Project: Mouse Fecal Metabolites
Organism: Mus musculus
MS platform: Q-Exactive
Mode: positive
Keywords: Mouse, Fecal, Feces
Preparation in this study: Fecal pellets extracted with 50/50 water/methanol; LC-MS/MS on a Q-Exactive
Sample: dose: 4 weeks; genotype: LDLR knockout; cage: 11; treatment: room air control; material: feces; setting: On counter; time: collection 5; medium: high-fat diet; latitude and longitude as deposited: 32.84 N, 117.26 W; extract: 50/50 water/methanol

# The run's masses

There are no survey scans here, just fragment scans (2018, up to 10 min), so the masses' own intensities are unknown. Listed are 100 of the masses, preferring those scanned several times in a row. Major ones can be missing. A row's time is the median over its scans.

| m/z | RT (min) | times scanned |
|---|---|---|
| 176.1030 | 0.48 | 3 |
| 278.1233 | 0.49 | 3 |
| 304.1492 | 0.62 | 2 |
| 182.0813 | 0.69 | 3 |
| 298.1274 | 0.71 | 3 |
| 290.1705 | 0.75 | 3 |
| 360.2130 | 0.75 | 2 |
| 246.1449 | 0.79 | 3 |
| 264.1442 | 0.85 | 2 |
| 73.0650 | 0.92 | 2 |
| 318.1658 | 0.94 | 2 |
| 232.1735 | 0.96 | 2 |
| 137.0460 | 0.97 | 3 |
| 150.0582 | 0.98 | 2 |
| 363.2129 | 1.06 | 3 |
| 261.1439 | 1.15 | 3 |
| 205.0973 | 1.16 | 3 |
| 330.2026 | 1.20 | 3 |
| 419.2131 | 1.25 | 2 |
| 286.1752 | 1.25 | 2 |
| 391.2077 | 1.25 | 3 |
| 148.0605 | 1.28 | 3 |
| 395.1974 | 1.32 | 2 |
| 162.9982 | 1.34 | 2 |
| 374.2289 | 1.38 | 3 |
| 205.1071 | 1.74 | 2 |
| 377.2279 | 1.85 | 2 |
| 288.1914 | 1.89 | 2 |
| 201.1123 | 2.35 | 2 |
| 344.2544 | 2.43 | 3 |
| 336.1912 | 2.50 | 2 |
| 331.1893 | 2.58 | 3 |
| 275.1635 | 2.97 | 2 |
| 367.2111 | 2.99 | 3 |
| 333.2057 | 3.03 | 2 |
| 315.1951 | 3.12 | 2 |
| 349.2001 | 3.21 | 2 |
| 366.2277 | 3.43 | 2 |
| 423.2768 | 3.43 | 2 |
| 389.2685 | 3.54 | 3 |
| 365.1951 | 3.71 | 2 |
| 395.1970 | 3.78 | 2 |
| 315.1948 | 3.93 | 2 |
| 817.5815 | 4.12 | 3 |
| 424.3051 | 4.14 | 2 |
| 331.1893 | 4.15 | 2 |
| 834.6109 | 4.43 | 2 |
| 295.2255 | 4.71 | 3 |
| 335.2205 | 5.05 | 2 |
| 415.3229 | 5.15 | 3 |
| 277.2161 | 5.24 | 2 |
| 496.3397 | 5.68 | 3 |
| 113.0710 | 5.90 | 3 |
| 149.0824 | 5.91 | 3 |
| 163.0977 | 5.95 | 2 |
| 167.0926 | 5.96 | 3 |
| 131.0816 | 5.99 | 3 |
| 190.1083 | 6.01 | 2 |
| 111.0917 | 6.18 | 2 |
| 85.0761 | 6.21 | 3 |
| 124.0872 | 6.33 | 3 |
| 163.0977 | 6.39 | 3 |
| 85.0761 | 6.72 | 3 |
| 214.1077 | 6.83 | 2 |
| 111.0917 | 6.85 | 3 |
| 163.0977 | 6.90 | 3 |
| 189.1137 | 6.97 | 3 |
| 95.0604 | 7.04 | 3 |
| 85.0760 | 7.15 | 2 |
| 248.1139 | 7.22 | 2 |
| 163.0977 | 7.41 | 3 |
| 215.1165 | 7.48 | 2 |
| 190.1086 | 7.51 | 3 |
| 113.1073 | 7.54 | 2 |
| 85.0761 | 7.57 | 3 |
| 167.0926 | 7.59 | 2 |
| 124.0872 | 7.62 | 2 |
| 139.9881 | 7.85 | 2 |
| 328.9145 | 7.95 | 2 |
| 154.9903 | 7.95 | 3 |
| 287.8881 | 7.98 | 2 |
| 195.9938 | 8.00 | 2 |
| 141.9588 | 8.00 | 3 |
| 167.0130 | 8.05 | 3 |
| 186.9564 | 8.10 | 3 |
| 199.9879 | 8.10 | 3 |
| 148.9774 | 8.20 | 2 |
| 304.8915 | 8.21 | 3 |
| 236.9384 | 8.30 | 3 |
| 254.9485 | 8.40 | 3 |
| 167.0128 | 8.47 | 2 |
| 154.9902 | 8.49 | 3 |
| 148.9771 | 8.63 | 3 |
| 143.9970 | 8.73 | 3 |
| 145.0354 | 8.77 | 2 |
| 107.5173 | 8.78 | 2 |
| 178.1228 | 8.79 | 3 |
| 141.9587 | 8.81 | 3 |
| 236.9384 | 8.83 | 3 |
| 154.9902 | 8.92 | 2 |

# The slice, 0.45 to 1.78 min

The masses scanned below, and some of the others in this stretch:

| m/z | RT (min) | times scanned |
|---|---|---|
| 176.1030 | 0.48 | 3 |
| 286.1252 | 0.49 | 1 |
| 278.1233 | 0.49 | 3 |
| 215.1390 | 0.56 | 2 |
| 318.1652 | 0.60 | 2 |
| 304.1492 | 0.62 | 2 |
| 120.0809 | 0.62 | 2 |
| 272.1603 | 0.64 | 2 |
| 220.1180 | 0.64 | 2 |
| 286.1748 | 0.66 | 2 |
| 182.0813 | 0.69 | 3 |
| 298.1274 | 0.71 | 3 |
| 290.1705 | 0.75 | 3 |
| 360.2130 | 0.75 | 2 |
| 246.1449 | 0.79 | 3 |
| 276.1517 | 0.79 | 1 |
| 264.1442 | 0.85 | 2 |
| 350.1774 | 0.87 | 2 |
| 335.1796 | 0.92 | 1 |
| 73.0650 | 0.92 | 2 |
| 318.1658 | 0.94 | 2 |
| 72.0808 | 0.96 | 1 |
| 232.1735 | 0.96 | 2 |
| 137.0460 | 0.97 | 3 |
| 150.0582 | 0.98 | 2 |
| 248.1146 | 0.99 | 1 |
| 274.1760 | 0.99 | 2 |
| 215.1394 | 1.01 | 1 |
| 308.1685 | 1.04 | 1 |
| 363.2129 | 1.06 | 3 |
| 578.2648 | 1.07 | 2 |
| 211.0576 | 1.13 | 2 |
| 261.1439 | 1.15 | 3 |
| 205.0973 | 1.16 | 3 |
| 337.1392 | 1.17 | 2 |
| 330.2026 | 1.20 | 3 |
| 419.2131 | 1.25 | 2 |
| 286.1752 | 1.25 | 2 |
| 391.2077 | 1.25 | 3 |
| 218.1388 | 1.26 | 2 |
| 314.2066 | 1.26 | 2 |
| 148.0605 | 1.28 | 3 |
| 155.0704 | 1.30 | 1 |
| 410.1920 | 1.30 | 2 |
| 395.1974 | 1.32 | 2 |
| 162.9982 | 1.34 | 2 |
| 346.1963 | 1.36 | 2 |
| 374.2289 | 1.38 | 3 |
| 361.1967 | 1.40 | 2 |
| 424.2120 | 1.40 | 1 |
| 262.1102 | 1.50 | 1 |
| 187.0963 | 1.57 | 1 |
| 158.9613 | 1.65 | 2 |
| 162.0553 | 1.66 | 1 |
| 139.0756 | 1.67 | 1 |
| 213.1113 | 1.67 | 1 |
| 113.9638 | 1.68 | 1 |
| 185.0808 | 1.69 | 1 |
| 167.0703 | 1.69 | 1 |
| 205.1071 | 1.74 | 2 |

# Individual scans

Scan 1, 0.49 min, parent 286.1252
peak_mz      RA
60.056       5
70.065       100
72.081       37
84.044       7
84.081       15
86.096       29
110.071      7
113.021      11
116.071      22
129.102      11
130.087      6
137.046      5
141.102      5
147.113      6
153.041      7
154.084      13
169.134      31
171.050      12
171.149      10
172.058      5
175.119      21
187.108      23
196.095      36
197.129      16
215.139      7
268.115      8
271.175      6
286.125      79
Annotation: Losses from the precursor: C5H8O4 to 154.084. Small ions: 116.071 C5H10NO2+, 86.096 C5H12N+, 84.081 C5H10N+, 84.044 C4H6NO+, 72.081 C4H10N+, 70.065 C4H8N+. Possible markers: 86.096 (leucine or isoleucine immonium), 84.081 (lysine or pipecolate immonium), 70.065 (proline immonium).

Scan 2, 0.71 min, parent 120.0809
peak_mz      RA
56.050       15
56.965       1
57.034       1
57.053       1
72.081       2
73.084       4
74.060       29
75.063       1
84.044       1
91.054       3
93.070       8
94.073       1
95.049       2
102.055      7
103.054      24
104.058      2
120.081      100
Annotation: The ion is C8H10N+. Estimated probability 1.00.
Fragment ions:
- 56.050 C3H6N+
- 91.054 C7H7+
- 93.070 C7H9+
- 103.054 C8H7+
- 120.081 C8H10N+ (precursor)

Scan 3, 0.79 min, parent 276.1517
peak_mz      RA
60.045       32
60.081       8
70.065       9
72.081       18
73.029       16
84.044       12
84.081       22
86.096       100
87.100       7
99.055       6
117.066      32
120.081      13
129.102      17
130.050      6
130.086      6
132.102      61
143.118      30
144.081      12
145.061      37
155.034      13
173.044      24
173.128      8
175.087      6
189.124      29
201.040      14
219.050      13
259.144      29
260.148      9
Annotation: Small ions: 144.081 C10H10N+, 120.081 C8H10N+, 86.096 C5H12N+, 84.081 C5H10N+, 73.029 C3H5O2+, 72.081 C4H10N+, 70.065 C4H8N+, 60.081 C3H10N+, 60.045 C2H6NO+. Possible markers: 86.096 (leucine or isoleucine immonium), 84.081 (lysine or pipecolate immonium).

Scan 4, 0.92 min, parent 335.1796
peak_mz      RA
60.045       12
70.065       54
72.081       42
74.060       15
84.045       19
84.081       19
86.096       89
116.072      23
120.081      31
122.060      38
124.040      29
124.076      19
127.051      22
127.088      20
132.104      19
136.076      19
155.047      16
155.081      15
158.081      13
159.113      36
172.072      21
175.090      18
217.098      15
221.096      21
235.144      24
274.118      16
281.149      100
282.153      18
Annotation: Tentative composition C14H27N2O7+. A better scan would help confirm this. Estimated probability 0.71.
Fragment ions:
- 60.045 C2H6NO+
- 70.065 C4H8N+
- 72.081 C4H10N+
- 74.060 C3H8NO+
- 84.045 C4H6NO+
- 84.081 C5H10N+
- 86.096 C5H12N+
- 120.081 C8H10N+
- 122.060 C7H8NO+
- 124.040 C6H6NO2+
- 124.076 C7H10NO+
- 127.051 C5H7N2O2+
- 136.076 C8H10NO+
- 155.081 C7H11N2O2+
- 158.081 C7H12NO3+
- 159.113 C7H15N2O2+
- 217.098 C12H13N2O2+
- 235.144 C13H19N2O2+
- 274.118 C11H18N2O6+•
- 281.149 C14H21N2O4+

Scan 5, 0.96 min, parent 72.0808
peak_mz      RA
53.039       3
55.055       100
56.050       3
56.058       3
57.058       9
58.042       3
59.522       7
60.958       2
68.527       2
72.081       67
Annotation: The ion is C4H10N+. May be an in-source fragment. Estimated probability 1.00.
Fragment ions:
- 55.055 C4H7+
- 72.081 C4H10N+ (precursor)

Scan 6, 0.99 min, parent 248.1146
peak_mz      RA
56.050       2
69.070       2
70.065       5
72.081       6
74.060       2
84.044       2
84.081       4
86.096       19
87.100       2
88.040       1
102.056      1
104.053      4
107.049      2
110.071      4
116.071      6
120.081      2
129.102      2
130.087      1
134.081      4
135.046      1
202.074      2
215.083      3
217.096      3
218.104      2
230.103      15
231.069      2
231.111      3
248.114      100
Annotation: Likely formula C11H13N5O2 ([M+H]+, ion C11H14N5O2+). Estimated probability 0.73.
Fragment ions:
- 56.050 C3H6N+
- 69.070 C5H9+
- 70.065 C4H8N+
- 72.081 C4H10N+
- 74.060 C3H8NO+
- 84.044 C4H6NO+
- 84.081 C5H10N+
- 88.040 C3H6NO2+
- 102.056 C4H8NO2+
- 107.049 C7H7O+
- 110.071 C5H8N3+
- 116.071 C5H10NO2+
- 120.081 C8H10N+
- 217.096 C10H11N5O+•
- 218.104 C10H12N5O+
- 230.103 C11H12N5O+
- 231.111 C11H13N5O+•
- 248.114 C11H14N5O2+ (precursor)

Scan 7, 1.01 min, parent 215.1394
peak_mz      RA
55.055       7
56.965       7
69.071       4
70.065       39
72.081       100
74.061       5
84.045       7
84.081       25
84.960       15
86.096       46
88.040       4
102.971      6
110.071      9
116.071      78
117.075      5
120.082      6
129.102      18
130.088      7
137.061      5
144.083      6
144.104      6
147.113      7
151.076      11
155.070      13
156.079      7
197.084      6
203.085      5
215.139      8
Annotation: Likely formula C10H18N2O3 ([M+H]+, ion C10H19N2O3+). Estimated probability 0.84.
Fragment ions:
- 55.055 C4H7+
- 69.071 C5H9+
- 70.065 C4H8N+
- 72.081 C4H10N+
- 74.061 C3H8NO+
- 84.045 C4H6NO+
- 84.081 C5H10N+
- 86.096 C5H12N+
- 88.040 C3H6NO2+
- 116.071 C5H10NO2+
- 129.102 C6H13N2O+
- 147.113 C6H15N2O2+
- 151.076 C9H11O2+
- 155.070 C8H11O3+
- 215.139 C10H19N2O3+ (precursor)

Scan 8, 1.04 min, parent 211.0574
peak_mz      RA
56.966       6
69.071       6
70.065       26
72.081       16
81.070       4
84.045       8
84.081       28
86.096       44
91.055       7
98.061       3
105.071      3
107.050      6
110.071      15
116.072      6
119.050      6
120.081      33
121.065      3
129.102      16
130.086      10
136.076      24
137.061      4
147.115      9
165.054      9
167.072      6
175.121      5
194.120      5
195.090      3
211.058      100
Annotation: Small ions: 81.070 C6H9+, 69.071 C5H9+.

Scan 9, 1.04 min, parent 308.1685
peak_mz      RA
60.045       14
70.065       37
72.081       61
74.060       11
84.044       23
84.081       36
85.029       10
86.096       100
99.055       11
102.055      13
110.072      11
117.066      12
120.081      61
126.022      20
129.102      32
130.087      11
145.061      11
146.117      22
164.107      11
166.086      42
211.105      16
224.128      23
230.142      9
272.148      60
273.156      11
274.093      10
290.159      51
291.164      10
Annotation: Tentative composition C13H26NO7+. Estimated probability 0.52.
Fragment ions:
- 60.045 C2H6NO+
- 70.065 C4H8N+
- 72.081 C4H10N+
- 74.060 C3H8NO+
- 84.044 C4H6NO+
- 84.081 C5H10N+
- 85.029 C4H5O2+
- 86.096 C5H12N+
- 102.055 C4H8NO2+
- 120.081 C8H10N+
- 130.087 C6H12NO2+
- 146.117 C7H16NO2+
- 164.107 C10H14NO+
- 166.086 C9H12NO2+
- 224.128 C12H18NO3+
- 272.148 C13H22NO5+
- 290.159 C13H24NO6+

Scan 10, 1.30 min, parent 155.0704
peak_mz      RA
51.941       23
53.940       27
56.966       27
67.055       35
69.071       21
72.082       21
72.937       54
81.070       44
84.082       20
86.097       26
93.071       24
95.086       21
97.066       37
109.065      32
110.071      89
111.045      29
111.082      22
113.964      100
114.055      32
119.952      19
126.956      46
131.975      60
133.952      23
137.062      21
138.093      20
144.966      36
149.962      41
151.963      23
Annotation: Losses from the precursor: CO2 to 111.082, CH2O2 to 109.065, C2H2O3 to 81.070, C3H2O3 to 69.071. Small ions: 114.055 C5H8NO2+, 97.066 C6H9O+, 95.086 C7H11+, 93.071 C7H9+, 81.070 C6H9+, 69.071 C5H9+, 67.055 C5H7+.

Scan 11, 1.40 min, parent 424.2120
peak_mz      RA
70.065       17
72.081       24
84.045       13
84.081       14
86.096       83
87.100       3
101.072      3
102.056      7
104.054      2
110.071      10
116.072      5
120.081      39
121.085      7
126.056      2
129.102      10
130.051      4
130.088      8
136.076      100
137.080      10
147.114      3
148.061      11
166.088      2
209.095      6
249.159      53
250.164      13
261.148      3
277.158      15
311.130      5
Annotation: Small ions: 120.081 C8H10N+, 116.072 C5H10NO2+, 102.056 C4H8NO2+, 86.096 C5H12N+, 84.081 C5H10N+, 84.045 C4H6NO+, 72.081 C4H10N+, 70.065 C4H8N+. Possible markers: 120.081 (phenylalanine immonium), 86.096 (leucine or isoleucine immonium), 70.065 (proline immonium).

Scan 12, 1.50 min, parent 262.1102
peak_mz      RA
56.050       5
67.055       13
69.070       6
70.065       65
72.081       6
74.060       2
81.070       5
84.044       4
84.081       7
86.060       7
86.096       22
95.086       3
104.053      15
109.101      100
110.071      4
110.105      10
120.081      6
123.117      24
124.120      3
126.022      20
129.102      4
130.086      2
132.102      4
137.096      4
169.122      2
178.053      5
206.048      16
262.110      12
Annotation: Tentative composition C11H20NO4S+. Estimated probability 0.73.
Fragment ions:
- 56.050 C3H6N+
- 67.055 C5H7+
- 69.070 C5H9+
- 70.065 C4H8N+
- 72.081 C4H10N+
- 81.070 C6H9+
- 84.044 C4H6NO+
- 84.081 C5H10N+
- 86.060 C4H8NO+
- 86.096 C5H12N+
- 104.053 C4H10NS+
- 109.101 C8H13+
- 120.081 C8H10N+
- 123.117 C9H15+
- 126.022 C2H8NO3S+
- 132.102 C6H14NO2+
- 178.053 C6H12NO3S+
- 206.048 C7H12NO4S+
- 262.110 C11H20NO4S+ (precursor)

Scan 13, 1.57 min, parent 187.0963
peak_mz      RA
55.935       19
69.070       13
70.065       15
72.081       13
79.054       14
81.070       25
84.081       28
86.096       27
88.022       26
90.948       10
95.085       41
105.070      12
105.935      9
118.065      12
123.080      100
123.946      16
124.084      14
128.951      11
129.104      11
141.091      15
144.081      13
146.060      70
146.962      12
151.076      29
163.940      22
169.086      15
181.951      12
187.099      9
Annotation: Losses from the precursor: H2O to 169.086, 2 H2O to 151.076, CH2O2 to 141.091, CH2O2 + H2O to 123.080. Small ions: 144.081 C10H10N+, 118.065 C8H8N+, 95.085 C7H11+, 84.081 C5H10N+, 81.070 C6H9+, 79.054 C6H7+, 70.065 C4H8N+, 69.070 C5H9+. Possible markers: 84.081 (lysine or pipecolate immonium), 70.065 (proline immonium).

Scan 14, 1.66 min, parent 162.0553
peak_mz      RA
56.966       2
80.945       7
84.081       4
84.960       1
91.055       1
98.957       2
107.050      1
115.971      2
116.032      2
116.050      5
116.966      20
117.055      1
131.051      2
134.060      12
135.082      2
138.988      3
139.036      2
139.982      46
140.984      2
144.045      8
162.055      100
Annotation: Likely formula C9H7NO2 ([M+H]+, ion C9H8NO2+).

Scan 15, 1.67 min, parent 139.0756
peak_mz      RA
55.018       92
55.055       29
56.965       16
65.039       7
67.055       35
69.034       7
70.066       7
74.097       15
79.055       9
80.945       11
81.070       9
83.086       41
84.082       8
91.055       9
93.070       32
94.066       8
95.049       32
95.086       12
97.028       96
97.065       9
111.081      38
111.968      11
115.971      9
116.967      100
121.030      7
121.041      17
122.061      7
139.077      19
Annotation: The ion is C8H11O2+. Estimated probability 0.96.
Fragment ions:
- 55.018 C3H3O+
- 55.055 C4H7+
- 65.039 C5H5+
- 67.055 C5H7+
- 69.034 C4H5O+
- 79.055 C6H7+
- 81.070 C6H9+
- 83.086 C6H11+
- 91.055 C7H7+
- 93.070 C7H9+
- 95.049 C6H7O+
- 95.086 C7H11+
- 97.028 C5H5O2+
- 97.065 C6H9O+
- 111.081 C7H11O+

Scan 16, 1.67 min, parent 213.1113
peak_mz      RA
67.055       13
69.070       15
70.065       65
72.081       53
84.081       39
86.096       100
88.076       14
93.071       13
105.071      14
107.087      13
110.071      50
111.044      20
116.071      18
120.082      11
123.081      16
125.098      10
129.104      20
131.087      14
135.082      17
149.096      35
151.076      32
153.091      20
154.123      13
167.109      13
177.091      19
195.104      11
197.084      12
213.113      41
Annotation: Losses from the precursor: 2 H2O to 177.091, C2H4O2 to 153.091, CH2O2 + H2O to 149.096, C6H10O4 to 67.055. Small ions: 93.071 C7H9+, 88.076 C4H10NO+, 84.081 C5H10N+, 72.081 C4H10N+, 70.065 C4H8N+, 69.070 C5H9+, 67.055 C5H7+. Possible markers: 84.081 (lysine or pipecolate immonium), 70.065 (proline immonium).

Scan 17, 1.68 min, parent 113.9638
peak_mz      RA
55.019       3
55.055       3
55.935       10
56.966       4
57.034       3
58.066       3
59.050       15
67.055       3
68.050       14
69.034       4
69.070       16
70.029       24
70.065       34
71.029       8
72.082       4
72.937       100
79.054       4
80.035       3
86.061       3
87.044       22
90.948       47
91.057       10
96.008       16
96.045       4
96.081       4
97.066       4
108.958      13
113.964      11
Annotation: Probably not a sample metabolite as such: iron adduct ion, FeC2H4NO+. Estimated probability 0.97.

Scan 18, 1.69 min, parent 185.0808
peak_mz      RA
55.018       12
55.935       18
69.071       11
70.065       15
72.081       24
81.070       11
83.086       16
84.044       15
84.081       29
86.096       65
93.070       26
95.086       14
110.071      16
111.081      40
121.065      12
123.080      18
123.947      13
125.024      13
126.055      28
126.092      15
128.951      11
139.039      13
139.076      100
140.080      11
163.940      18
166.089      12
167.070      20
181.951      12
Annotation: Losses from the precursor: H2O to 167.070, CH2O2 to 139.076, C2H6O to 139.039, C2H2O3 to 111.081. Small ions: 95.086 C7H11+, 93.070 C7H9+, 83.086 C6H11+, 81.070 C6H9+, 69.071 C5H9+, 55.018 C3H3O+.

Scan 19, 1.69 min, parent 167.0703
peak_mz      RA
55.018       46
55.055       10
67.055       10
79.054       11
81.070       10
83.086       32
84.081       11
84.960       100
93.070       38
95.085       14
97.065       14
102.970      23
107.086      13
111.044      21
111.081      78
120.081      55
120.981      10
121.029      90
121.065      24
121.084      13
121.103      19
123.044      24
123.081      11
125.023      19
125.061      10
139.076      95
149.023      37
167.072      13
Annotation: Losses from the precursor: CO to 139.076, CH2O2 to 121.065, C2H6O to 121.029, C2H2O3 to 93.070. Small ions: 107.086 C8H11+, 95.085 C7H11+, 93.070 C7H9+, 81.070 C6H9+, 79.054 C6H7+, 67.055 C5H7+, 55.055 C4H7+, 55.018 C3H3O+.

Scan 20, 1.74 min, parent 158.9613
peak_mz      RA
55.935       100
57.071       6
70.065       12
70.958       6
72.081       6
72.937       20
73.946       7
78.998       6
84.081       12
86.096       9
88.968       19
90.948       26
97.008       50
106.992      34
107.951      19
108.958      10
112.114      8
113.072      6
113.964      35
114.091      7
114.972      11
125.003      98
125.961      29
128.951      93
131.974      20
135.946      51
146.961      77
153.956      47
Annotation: Likely salt cluster ion. Estimated probability 0.80.

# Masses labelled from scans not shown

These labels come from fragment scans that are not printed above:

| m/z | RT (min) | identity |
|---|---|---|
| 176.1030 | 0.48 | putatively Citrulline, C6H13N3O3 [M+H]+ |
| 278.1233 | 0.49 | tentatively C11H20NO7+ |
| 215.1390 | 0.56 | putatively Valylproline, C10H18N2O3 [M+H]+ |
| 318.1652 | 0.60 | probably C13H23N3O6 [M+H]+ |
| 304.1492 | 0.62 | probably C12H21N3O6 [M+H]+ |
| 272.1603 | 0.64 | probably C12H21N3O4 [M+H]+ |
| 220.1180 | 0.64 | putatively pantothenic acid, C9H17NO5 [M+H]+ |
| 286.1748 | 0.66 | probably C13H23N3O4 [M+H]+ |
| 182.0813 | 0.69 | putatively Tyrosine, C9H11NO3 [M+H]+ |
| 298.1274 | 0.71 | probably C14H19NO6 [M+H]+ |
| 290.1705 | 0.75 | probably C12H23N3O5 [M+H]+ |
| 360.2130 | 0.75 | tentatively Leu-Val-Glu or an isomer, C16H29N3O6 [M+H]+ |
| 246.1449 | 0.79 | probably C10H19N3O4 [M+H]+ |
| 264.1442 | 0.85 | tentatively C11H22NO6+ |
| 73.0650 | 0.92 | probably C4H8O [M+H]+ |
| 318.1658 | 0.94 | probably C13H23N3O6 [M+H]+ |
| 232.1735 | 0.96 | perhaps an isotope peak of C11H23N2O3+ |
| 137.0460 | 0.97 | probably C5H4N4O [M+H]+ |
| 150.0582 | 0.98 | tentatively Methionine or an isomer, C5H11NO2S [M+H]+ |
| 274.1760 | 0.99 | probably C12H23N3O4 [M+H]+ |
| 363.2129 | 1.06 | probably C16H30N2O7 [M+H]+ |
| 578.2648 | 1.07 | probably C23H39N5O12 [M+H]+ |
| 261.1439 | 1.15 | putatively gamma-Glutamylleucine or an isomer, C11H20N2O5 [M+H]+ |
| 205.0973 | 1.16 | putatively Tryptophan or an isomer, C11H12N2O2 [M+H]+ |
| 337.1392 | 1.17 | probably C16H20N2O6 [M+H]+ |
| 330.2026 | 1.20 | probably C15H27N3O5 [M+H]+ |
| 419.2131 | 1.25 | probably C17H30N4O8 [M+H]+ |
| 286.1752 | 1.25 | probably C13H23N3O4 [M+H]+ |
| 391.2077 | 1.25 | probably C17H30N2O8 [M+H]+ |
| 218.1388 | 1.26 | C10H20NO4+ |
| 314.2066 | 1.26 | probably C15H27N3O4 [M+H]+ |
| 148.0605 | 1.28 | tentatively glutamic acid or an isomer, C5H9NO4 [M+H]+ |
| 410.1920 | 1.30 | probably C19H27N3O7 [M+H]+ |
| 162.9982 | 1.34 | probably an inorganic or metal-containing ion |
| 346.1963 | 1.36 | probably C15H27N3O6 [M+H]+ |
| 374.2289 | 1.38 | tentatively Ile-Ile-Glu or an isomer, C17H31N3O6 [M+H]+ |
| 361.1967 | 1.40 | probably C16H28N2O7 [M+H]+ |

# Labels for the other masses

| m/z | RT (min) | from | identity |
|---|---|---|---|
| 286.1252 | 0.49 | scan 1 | no label |
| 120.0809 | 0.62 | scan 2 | C8H10N+ |
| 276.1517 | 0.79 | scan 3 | no label |
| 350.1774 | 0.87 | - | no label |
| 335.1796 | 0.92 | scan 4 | tentatively C14H27N2O7+ |
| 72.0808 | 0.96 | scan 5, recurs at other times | C4H10N+ (perhaps background, or a peak's tail) |
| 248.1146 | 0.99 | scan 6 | probably C11H13N5O2 [M+H]+ |
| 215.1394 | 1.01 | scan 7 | probably C10H18N2O3 [M+H]+ |
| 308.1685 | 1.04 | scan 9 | tentatively C13H26NO7+ |
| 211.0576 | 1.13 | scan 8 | no label |
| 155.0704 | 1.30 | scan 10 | no label |
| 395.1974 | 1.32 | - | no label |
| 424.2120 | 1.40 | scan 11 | no label |
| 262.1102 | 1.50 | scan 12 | tentatively C11H20NO4S+ |
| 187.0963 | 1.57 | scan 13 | no label |
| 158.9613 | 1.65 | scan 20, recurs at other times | probably a salt cluster ion (perhaps background, or a peak's tail) |
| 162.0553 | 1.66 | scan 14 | probably C9H7NO2 [M+H]+ |
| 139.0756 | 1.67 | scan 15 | C8H11O2+ |
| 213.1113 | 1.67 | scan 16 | no label |
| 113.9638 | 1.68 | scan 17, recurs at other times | probably an iron adduct ion (perhaps background, or a peak's tail) |
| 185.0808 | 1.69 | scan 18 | no label |
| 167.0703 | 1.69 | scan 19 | no label |
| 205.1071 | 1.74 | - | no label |